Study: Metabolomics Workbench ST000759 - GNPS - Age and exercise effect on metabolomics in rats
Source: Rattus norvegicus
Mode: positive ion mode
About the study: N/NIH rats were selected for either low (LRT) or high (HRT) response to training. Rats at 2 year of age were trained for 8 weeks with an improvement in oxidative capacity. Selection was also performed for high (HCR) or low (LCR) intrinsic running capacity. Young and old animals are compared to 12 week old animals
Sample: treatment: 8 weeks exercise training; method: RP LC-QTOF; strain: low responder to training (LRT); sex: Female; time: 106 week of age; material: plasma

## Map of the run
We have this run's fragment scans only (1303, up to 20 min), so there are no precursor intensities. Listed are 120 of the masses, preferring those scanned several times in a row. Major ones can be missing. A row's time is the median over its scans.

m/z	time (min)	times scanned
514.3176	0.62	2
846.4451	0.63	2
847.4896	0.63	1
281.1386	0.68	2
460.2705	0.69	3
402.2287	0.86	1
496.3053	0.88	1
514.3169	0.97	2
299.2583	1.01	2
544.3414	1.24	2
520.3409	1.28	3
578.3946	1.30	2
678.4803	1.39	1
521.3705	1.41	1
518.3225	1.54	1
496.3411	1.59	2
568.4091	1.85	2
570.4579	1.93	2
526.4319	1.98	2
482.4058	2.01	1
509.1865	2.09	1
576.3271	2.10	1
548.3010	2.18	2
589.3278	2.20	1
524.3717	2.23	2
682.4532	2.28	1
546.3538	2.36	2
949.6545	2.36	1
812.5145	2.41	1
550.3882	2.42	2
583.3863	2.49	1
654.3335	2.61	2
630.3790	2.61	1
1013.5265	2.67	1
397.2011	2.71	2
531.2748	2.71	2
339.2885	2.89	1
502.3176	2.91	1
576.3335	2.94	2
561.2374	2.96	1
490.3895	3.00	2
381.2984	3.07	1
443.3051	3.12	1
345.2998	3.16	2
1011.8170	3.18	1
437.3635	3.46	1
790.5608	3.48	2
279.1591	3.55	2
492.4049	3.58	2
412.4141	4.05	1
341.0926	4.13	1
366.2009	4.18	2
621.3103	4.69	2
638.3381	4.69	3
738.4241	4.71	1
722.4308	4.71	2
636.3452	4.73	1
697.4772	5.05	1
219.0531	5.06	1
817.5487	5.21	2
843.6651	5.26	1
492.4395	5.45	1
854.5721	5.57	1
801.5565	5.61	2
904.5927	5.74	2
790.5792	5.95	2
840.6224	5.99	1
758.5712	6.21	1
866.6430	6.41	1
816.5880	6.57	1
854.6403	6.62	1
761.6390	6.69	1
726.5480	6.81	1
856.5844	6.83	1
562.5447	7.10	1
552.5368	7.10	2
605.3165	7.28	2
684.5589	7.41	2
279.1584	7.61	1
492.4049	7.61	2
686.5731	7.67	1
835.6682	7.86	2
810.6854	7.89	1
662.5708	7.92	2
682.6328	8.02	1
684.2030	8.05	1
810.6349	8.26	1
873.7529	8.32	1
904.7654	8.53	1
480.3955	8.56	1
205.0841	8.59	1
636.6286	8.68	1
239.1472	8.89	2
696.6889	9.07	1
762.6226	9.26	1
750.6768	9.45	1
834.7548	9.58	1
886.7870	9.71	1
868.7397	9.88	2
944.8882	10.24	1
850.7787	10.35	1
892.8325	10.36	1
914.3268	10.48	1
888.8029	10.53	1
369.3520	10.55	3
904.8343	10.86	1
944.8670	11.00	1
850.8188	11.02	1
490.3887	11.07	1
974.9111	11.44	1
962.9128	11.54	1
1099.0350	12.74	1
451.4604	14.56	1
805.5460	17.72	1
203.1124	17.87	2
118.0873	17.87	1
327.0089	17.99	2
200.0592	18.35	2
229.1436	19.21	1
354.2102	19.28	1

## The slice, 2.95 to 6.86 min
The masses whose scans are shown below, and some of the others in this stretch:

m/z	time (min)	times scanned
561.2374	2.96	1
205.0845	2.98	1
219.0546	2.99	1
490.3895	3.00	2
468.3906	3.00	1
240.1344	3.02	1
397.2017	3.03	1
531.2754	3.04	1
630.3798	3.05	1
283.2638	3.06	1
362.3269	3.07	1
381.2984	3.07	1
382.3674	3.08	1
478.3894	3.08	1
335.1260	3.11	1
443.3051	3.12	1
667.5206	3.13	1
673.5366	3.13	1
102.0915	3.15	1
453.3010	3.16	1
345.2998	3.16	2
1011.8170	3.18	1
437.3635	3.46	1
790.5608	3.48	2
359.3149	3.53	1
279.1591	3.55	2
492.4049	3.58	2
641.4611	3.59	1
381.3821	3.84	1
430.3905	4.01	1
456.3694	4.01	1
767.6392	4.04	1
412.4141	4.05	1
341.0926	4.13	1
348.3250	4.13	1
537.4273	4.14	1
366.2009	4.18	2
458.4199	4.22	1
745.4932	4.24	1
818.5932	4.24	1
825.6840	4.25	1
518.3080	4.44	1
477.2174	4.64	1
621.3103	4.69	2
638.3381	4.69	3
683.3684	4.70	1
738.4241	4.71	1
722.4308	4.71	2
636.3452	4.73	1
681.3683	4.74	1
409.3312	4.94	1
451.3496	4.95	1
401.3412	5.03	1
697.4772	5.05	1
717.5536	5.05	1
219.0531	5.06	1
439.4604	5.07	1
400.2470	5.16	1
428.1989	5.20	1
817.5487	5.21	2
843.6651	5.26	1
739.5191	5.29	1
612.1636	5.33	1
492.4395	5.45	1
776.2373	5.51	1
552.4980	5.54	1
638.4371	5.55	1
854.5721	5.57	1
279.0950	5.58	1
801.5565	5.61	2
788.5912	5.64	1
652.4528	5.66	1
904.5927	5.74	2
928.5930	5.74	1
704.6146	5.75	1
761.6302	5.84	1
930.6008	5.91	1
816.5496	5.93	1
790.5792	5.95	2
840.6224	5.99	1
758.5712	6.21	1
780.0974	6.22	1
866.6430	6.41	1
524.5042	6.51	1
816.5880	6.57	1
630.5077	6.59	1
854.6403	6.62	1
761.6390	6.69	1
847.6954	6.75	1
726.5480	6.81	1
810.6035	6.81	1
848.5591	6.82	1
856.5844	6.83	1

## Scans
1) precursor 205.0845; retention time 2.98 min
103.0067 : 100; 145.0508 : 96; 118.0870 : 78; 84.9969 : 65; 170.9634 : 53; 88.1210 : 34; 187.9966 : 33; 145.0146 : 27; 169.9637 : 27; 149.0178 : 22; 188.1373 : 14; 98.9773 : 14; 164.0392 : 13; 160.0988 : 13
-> Fragments with one fitting formula: 118.0870 C5H12NO2+. No formula scored well. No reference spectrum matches.

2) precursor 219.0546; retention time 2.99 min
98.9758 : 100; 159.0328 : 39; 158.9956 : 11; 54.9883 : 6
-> Reads as metal adduct ion.

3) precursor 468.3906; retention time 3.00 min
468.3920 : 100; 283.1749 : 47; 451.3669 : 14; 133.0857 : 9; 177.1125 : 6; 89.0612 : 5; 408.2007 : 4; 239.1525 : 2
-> Ion C24H54NO7+, likely [M+NH4]+ of C24H50O7; structure open. This scan alone may not settle the call.
Ranked candidates for C24H50O7 [M+NH4]+:
  Hexaethylene glycol monododecyl ether, CCCCCCCCCCCCOCCOCCOCCOCCOCCOCCO 0.25
  CC(C)CC(C)CC(OCCOCCOCCOCCOCCOCCO)C(C)(C)C 0.04
  something else 0.71
Annotated peaks:
  283.1749 C12H27O7+ loss of C12H27N
  468.3920 C24H54NO7+ precursor

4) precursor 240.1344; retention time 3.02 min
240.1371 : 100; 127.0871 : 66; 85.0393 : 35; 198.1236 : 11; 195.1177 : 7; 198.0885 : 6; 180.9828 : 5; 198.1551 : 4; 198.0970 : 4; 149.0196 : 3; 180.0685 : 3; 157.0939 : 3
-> Mass differences fit C2H2O to 198.1236. Fragments with one fitting formula: 127.0871 C6H11N2O+, 85.0393 C3H5N2O+. Tentative formulas, best first: C11H18N3O3+, score 0.26. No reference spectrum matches.

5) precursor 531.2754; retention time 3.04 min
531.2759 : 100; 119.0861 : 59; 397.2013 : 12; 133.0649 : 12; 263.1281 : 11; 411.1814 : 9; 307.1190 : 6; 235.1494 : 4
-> Ion formula probably C33H39O6+. This ion alone may not settle the call.
Annotated peaks:
  119.0861 C9H11+
  133.0649 C9H9O+
  235.1494 C18H19+
  263.1281 C15H19O4+
  307.1190 C16H19O6+
  397.2013 C24H29O5+ loss of C9H10O
  411.1814 C24H27O6+ loss of C9H12
  531.2759 C33H39O6+ precursor

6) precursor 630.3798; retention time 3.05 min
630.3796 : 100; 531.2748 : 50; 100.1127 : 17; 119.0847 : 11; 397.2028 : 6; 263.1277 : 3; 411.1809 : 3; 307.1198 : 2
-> Fragments with one fitting formula: 100.1127 C6H14N+. Tentative formulas, best first: C39H52NO6+, score 0.41. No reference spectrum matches.

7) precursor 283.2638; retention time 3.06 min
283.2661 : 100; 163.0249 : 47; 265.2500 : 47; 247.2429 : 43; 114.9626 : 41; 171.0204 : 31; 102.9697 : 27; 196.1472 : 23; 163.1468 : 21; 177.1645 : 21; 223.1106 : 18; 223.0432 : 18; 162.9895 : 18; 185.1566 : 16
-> Mass differences fit 2 H2O to 247.2429. No formula scored well. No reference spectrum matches.

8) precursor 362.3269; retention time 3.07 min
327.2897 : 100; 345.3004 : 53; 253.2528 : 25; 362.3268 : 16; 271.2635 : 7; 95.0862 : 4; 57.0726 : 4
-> Probably MG 17:0, C20H40O4, as [M+NH4]+.
Annotated peaks:
  95.0862 C7H11+
  253.2528 C17H33O+
  271.2635 C17H35O2+ loss of C3H9NO2
  327.2897 C20H39O3+ loss of H2O + NH3
  345.3004 C20H41O4+ loss of NH3
  362.3268 C20H44NO4+ precursor

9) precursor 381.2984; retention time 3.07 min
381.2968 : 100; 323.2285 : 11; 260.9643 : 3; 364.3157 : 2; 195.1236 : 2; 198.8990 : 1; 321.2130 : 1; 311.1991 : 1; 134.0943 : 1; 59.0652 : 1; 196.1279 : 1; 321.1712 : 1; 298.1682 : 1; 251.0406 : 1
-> Ion formula C21H42NaO4+; adduct and structure open. This ion alone may not settle the call.

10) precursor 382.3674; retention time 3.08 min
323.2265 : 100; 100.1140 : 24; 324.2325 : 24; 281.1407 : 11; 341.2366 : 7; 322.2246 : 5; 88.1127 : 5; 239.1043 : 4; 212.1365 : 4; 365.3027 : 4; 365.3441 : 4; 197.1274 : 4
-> Ion formula probably C24H48NO2+. This scan alone may not settle the call.

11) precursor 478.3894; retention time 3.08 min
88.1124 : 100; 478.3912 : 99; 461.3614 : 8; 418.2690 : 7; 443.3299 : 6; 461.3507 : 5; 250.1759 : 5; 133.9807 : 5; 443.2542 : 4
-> Ion formula C29H52NO4+; adduct and structure open. Likely class: Steroids and steroid derivatives. This scan alone may not settle the call.
Annotated peaks:
  88.1124 C5H14N+
  461.3614 C29H49O4+ loss of NH3
  478.3912 C29H52NO4+ precursor

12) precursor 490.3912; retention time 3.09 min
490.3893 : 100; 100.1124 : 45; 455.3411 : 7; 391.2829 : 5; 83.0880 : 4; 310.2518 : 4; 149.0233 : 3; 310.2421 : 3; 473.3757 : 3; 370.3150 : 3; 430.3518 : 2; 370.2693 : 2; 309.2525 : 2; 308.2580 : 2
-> Ion formula probably C30H52NO4+. This scan alone may not settle the call.
Ranked candidates for C30H51NO4 [M+H]+:
  CC(CCC(=O)NC1CCCCC1)C1CCC2C3C(O)CC4CC(O)CCC4(C)C3CC(O)C12C 0.06
  CC1CCCN(C(=O)CCC(C)C2CCC3C4C(O)CC5CC(O)CCC5(C)C4CC(O)C23C)C1 0.05
  something else 0.89
Annotated peaks:
  100.1124 C6H14N+
  149.0233 C8H5O3+
  308.2580 C19H34NO2+ loss of C11H18O2
  490.3893 C30H52NO4+ precursor

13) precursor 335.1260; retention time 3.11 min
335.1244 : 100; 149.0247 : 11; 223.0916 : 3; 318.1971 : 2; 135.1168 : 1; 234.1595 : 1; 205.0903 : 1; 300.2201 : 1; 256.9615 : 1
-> Likely Benzyl butyl phthalate, CCCCOC(=O)c1ccccc1C(=O)OCc1ccccc1 or a close isomer (C19H20O4, [M+Na]+). Likely class: Benzene and substituted derivatives. This ion alone may not settle the call.
Annotated peaks:
  135.1168 C10H15+
  149.0247 C8H5O3+ loss of C11H15NaO
  335.1244 C19H20NaO4+ precursor

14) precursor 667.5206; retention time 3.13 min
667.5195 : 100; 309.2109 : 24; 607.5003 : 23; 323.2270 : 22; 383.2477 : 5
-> Mass differences fit C2H4O2 to 607.5003. Tentative formulas, best first: C45H67N2O2+, score 0.42. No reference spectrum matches.

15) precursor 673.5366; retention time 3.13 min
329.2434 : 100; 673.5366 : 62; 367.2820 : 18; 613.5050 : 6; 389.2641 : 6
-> Tentative formulas, best first: C37H73N2O8+, score 0.25. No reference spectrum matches.

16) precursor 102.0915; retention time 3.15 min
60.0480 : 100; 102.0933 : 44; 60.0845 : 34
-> Ion formula probably C5H12NO+.

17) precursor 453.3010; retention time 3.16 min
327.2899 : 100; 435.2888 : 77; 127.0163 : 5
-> Ion C22H46O7P+, likely [M+H]+ of C22H45O7P; structure open. Likely class: Glycerophospholipids.
Ranked candidates for C22H45O7P [M+H]+:
  CCCCCCCCCCCCCCCCC(=O)OCC(O)COP(=O)(OC)OC (in silico) 0.15
  something else 0.85
Annotated peaks:
  127.0163 C2H8O4P+
  327.2899 C20H39O3+ loss of C2H7O4P
  435.2888 C22H44O6P+ loss of H2O

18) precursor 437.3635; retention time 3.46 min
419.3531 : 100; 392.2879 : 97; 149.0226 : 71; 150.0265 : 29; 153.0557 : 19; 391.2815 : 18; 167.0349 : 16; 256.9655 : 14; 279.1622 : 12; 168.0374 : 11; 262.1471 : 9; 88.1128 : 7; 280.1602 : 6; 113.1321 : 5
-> Ion formula probably C27H49O4+. This ion alone may not settle the call.

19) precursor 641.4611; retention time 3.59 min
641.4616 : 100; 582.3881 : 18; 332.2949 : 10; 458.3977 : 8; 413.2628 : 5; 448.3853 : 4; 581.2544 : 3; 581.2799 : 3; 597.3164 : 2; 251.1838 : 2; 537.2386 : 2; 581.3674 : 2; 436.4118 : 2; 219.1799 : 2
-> A weak lead: SM 28:1;O2, C33H67N2O6P, [M+Na]+. This ion alone may not settle the call.
Annotated peaks:
  436.4118 C26H55NNaO2+
  458.3977 C28H53NNaO2+ loss of C5H14NO4P
  582.3881 C30H58NNaO6P+ loss of C3H9N
  641.4616 C33H67N2NaO6P+ precursor

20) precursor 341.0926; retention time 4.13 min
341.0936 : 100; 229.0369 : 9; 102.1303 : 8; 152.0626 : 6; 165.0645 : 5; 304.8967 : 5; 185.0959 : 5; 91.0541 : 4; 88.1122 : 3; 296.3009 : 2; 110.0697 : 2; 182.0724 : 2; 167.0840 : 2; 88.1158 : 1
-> Fragments with one fitting formula: 91.0541 C7H7+, 88.1122 C5H14N+. Commonly read as 91.0541 (benzyl or tropylium), though other structures fit. No formula scored well. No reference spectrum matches.

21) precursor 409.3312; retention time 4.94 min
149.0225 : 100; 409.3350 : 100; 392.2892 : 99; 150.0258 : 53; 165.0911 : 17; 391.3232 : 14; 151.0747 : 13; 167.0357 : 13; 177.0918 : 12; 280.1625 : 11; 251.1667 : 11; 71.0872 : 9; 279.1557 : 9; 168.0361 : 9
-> No formula scored well. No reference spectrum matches.

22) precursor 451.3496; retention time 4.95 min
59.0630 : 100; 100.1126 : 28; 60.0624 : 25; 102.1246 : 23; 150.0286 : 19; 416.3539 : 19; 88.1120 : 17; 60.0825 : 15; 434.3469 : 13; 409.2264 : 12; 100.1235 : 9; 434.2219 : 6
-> Fragments with one fitting formula: 100.1126 C6H14N+, 88.1120 C5H14N+. No formula scored well. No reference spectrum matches.

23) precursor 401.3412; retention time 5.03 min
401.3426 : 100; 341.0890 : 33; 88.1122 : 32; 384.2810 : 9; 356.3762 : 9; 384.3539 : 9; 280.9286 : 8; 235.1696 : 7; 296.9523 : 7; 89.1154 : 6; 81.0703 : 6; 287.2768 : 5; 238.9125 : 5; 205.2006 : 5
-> Fragments with one fitting formula: 88.1122 C5H14N+, 81.0703 C6H9+. No formula scored well. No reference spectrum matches.

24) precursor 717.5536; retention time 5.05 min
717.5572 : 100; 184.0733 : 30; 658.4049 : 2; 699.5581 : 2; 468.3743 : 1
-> A weak lead: SM 34:2;O3, C39H77N2O7P, [M+H]+.
Annotated peaks:
  184.0733 C5H15NO4P+
  717.5572 C39H78N2O7P+ precursor

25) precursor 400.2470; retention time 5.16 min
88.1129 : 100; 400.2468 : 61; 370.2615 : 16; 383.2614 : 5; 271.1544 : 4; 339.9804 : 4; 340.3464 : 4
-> Fragments with one fitting formula: 88.1129 C5H14N+. Tentative formulas, best first: C17H39NO7P+, score 0.15. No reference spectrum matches.

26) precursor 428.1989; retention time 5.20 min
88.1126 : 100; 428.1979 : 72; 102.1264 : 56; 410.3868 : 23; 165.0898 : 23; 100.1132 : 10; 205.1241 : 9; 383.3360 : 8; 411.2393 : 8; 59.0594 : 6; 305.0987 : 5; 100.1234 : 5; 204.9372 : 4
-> Fragments with one fitting formula: 100.1132 C6H14N+, 88.1126 C5H14N+. No formula scored well. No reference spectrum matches.

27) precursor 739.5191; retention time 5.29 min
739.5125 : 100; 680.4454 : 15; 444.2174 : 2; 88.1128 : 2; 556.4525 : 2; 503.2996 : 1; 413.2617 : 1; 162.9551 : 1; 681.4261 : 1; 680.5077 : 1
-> Mass differences fit C3H9N to 680.4454. Fragments with one fitting formula: 88.1128 C5H14N+. No formula scored well. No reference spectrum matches.

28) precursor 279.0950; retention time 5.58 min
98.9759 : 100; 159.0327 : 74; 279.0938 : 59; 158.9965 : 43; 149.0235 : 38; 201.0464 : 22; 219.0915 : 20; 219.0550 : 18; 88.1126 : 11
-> Reads as metal adduct ion.

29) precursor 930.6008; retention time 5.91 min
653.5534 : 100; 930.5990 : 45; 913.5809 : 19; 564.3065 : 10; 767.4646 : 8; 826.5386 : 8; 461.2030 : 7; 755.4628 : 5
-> A weak lead: PI 40:6, C49H83O13P, [M+NH4]+. The selected precursor is its M+2 isotope peak.

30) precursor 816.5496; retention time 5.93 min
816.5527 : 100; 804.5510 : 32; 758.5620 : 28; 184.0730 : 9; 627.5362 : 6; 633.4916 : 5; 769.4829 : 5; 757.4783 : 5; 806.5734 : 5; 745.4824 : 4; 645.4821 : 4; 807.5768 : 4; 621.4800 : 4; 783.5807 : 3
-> Ion C45H80NNaO8P+, likely [M+Na]+ of C45H80NO8P; structure open. Likely class: Glycerophospholipids. This scan alone may not settle the call.
Annotated peaks:
  633.4916 C42H65O4+
  757.4783 C42H71NaO8P+ loss of C3H9N
  816.5527 C45H80NNaO8P+ precursor

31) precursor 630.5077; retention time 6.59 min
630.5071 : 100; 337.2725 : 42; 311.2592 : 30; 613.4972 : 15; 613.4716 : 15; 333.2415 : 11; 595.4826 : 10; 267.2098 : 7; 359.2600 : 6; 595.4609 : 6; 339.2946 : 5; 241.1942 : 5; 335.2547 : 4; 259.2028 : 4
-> Ion formula probably C39H68NO5+.

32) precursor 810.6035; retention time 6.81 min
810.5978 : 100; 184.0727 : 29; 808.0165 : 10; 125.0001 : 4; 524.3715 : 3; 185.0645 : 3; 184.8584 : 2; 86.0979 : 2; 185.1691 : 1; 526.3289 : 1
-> Fragments are those of a phosphatidylcholine. Mass fits PC 38:4, C46H84NO8P, as [M+H]+. Only the total of carbons and double bonds is known.
Annotated peaks:
  125.0001 C2H6O4P+
  524.3715 C26H55NO7P+
  526.3289 C28H49NO6P+
  810.5978 C46H85NO8P+ precursor

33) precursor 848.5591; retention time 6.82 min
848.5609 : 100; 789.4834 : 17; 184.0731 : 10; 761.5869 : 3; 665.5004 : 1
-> Appears at about the same time as scan 32, and together they fit one molecule, C46H84NO8P, as [M+H]+ there and [M+K]+ here. A weak lead: PC 38:4, C46H84NO8P, [M+K]+. This ion alone may not settle the call.
Annotated peaks:
  761.5869 C46H82O6P+ loss of H2KNO2
  789.4834 C43H75KO8P+ loss of C3H9N
  848.5609 C46H84KNO8P+ precursor

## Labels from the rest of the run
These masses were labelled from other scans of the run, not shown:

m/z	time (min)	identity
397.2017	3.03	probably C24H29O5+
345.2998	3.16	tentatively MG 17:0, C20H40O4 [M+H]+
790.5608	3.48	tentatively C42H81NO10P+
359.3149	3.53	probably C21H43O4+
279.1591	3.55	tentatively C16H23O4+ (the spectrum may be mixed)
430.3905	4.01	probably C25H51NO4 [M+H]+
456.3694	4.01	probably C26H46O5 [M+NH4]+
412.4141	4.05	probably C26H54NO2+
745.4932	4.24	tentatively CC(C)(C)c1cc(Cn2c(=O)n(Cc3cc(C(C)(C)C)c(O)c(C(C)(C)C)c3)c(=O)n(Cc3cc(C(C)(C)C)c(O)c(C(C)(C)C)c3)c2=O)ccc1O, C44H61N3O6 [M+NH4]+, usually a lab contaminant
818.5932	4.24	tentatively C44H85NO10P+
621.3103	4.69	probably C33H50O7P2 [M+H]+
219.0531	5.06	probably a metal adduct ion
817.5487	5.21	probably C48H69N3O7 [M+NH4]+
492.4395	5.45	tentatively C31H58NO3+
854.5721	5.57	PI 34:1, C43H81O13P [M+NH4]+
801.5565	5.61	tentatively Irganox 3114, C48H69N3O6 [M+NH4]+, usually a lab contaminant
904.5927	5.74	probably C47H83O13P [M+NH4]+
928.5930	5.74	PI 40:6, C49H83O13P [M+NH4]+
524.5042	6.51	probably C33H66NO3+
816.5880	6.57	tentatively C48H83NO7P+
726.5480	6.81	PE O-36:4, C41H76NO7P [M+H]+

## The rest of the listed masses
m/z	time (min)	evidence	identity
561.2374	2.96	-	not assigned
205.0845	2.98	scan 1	not assigned
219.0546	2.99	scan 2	probably a metal adduct ion
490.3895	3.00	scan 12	tentatively C30H52NO4+
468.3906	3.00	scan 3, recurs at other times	probably C24H50O7 [M+NH4]+ (perhaps background, or a peak's tail)
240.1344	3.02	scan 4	not assigned
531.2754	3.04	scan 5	tentatively C33H39O6+
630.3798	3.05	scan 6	not assigned
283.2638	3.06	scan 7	not assigned
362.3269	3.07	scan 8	likely MG 17:0, C20H40O4 [M+NH4]+
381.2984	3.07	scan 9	probably C21H42NaO4+
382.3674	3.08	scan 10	tentatively C24H48NO2+
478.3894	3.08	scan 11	probably C29H52NO4+
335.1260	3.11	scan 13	likely Benzyl butyl phthalate or an isomer, C19H20O4 [M+Na]+, usually a lab contaminant
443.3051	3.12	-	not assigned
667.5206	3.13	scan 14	not assigned
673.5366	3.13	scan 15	not assigned
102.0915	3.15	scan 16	tentatively C5H12NO+
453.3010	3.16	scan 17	probably C22H45O7P [M+H]+
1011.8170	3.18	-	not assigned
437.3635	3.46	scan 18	tentatively C27H49O4+
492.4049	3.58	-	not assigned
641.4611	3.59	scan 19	tentatively SM 28:1;O2, C33H67N2O6P [M+Na]+
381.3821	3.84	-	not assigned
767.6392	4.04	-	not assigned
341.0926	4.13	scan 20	not assigned
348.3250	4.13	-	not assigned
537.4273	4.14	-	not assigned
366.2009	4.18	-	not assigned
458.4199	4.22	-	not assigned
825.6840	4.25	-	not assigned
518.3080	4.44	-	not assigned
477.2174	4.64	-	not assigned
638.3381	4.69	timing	probably [M+NH4]+ of the molecule that gives 621.3103 (C33H50O7P2)
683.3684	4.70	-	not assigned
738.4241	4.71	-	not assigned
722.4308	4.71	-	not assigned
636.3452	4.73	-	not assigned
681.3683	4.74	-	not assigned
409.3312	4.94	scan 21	not assigned
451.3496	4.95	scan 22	not assigned
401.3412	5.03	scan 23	not assigned
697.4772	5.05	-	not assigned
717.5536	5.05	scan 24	tentatively SM 34:2;O3, C39H77N2O7P [M+H]+
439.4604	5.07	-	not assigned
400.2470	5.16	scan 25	not assigned
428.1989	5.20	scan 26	not assigned
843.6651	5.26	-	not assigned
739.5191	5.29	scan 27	not assigned
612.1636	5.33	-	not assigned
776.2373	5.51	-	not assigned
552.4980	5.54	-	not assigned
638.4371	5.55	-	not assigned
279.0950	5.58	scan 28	probably a metal adduct ion
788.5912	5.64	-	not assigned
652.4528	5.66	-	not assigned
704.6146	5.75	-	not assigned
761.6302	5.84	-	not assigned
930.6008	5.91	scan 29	perhaps an isotope peak of C49H87NO13P+
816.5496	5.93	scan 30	probably C45H80NO8P [M+Na]+
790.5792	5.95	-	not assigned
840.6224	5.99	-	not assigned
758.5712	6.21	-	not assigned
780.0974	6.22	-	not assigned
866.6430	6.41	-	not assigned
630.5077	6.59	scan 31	tentatively C39H68NO5+
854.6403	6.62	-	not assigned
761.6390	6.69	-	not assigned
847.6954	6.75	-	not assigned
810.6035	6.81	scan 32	PC 38:4, C46H84NO8P [M+H]+
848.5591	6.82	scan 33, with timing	probably [M+K]+ of the molecule that gives 810.6035 (PC 38:4)
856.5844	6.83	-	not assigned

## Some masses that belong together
- At 4.69 min, 2 masses probably come from one molecule, C33H50O7P2: 621.3103 [M+H]+ and 638.3381 [M+NH4]+.
- At 6.81 min, 2 masses probably come from one molecule, PC 38:4 (C46H84NO8P): 810.6035 [M+H]+ and 848.5591 [M+K]+.